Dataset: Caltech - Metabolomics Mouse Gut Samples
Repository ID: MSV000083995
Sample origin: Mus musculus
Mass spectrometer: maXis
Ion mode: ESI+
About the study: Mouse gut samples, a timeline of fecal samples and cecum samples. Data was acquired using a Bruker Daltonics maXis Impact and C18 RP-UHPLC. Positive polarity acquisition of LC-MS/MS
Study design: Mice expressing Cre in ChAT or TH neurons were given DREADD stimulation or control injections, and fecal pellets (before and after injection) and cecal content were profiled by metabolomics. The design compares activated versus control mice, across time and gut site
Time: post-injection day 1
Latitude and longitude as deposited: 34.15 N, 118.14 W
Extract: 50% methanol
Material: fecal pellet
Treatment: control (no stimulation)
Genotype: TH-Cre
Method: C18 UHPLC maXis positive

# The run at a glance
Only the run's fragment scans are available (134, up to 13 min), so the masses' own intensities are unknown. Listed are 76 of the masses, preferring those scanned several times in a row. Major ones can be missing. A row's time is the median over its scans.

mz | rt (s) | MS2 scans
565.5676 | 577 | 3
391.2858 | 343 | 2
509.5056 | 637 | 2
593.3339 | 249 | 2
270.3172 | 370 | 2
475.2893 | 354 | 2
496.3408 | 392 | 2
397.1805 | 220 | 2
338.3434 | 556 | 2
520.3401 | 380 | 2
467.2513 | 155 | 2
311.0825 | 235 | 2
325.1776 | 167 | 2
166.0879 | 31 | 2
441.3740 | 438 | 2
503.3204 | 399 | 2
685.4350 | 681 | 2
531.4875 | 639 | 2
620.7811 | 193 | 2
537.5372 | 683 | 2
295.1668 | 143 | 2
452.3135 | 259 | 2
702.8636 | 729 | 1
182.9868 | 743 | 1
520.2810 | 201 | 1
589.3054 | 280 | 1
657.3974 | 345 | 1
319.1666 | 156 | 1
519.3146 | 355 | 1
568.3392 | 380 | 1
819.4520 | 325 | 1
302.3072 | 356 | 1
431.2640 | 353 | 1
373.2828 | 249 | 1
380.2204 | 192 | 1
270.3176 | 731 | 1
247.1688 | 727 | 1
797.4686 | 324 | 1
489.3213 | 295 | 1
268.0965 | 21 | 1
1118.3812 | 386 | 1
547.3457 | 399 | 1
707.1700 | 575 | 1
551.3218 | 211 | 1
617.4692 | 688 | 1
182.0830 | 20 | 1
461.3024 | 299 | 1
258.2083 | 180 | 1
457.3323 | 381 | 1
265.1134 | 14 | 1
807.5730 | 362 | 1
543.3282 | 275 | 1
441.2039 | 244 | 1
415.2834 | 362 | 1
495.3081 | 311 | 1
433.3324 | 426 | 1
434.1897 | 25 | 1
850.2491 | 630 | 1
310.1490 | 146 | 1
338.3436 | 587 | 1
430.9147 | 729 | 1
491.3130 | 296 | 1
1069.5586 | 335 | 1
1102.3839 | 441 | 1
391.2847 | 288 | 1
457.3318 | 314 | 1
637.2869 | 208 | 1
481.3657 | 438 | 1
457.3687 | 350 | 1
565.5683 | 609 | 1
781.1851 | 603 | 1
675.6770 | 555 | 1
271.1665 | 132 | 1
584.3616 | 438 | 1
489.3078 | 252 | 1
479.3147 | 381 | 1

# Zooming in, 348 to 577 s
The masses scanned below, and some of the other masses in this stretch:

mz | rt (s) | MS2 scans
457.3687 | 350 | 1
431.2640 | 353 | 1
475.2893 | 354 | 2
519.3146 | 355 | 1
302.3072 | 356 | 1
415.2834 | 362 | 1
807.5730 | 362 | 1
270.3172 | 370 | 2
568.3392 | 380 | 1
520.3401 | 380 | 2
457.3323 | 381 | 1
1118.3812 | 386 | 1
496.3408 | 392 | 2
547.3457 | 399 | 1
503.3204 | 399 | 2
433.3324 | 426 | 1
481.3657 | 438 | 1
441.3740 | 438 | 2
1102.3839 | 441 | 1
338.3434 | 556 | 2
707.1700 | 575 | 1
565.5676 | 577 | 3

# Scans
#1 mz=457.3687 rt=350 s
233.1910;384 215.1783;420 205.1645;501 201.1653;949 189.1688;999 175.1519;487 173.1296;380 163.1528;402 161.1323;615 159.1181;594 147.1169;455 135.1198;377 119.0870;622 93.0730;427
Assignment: Composition C30H49O3+; not identified further. This scan alone may not settle the call.

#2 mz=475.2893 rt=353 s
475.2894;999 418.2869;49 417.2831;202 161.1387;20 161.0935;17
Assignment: Tentative composition C22H44NaO9+. This scan alone may not settle the call.

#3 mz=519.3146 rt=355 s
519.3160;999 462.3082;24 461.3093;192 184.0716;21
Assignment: Tentative composition C24H48NaO10+. This scan alone may not settle the call.

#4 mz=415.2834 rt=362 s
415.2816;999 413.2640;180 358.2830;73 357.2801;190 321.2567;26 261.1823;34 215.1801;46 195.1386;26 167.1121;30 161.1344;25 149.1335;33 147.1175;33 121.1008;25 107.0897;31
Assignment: Low-mass fragments fit 161.1344 C12H17+, 149.1335 C11H17+.

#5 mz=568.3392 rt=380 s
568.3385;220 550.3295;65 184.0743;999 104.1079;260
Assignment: Likely the lipid LPC 22:6 (C30H50NO7P, [M+H]+).

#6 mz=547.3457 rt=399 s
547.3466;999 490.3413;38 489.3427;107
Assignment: Ion C26H52NaO10+, likely [M+Na]+ of C26H52O10; structure open.
Ranked candidates for C26H52O10 [M+Na]+:
  CCCCCCCCCCOCCOCCOCCOCCOCCOCCOCCOCC(=O)O (0.46)
  other (0.54)

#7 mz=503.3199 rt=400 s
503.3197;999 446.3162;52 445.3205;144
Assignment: Tentative composition C24H48NaO9+.
Ranked candidates for C24H48O9 [M+Na]+:
  CCCCCCCCCCOCCOCCOCCOCCOCCOCCOCC(=O)O (0.43)
  other (0.57)

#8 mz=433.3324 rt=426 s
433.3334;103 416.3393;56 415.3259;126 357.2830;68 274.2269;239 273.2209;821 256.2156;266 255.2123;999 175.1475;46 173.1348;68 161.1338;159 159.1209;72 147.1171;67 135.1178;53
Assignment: Losses from the precursor: H2O to 415.3259. Fragments: 415.3259 C27H43O3+, 255.2123 C19H27+, 173.1348 C13H17+, 161.1338 C12H17+. [M+H]+ of C27H44O4; a weak lead is Barbourgenin, CC1C2C(CC3C4CCC5CC(O)CCC5(C)C4CCC32C)OC12CCC(CO)CO2 or something close to it.

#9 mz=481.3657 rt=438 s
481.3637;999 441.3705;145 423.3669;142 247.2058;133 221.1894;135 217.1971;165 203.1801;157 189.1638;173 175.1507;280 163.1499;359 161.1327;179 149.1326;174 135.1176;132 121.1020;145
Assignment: Low-mass fragments fit 163.1499 C12H19+, 121.1020 C9H13+. Tentative formulas, best first: C30H50NaO3+ 0.12.

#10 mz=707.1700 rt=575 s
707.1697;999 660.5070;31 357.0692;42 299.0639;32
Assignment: Likely siloxane background ion. This scan alone may not settle the call.

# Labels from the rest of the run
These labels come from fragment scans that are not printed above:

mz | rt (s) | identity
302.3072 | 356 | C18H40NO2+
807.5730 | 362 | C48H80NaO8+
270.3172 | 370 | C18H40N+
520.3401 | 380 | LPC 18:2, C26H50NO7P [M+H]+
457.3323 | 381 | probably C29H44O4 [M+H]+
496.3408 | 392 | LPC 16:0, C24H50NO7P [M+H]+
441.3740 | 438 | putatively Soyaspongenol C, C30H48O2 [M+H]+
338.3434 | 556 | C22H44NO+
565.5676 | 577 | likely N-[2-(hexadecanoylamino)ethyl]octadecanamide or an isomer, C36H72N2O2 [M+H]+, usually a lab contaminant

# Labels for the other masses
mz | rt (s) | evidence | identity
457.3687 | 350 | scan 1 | probably C30H49O3+
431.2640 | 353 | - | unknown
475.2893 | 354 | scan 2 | tentatively C22H44NaO9+
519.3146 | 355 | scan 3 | tentatively C24H48NaO10+
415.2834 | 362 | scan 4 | unknown
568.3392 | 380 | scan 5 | likely LPC 22:6, C30H50NO7P [M+H]+
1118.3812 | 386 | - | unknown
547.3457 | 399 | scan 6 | probably C26H52O10 [M+Na]+
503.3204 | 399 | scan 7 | tentatively C24H48NaO9+
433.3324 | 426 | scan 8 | tentatively Barbourgenin or an isomer, C27H44O4 [M+H]+
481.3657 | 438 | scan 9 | unknown
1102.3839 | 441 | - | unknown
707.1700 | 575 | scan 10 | probably a siloxane background ion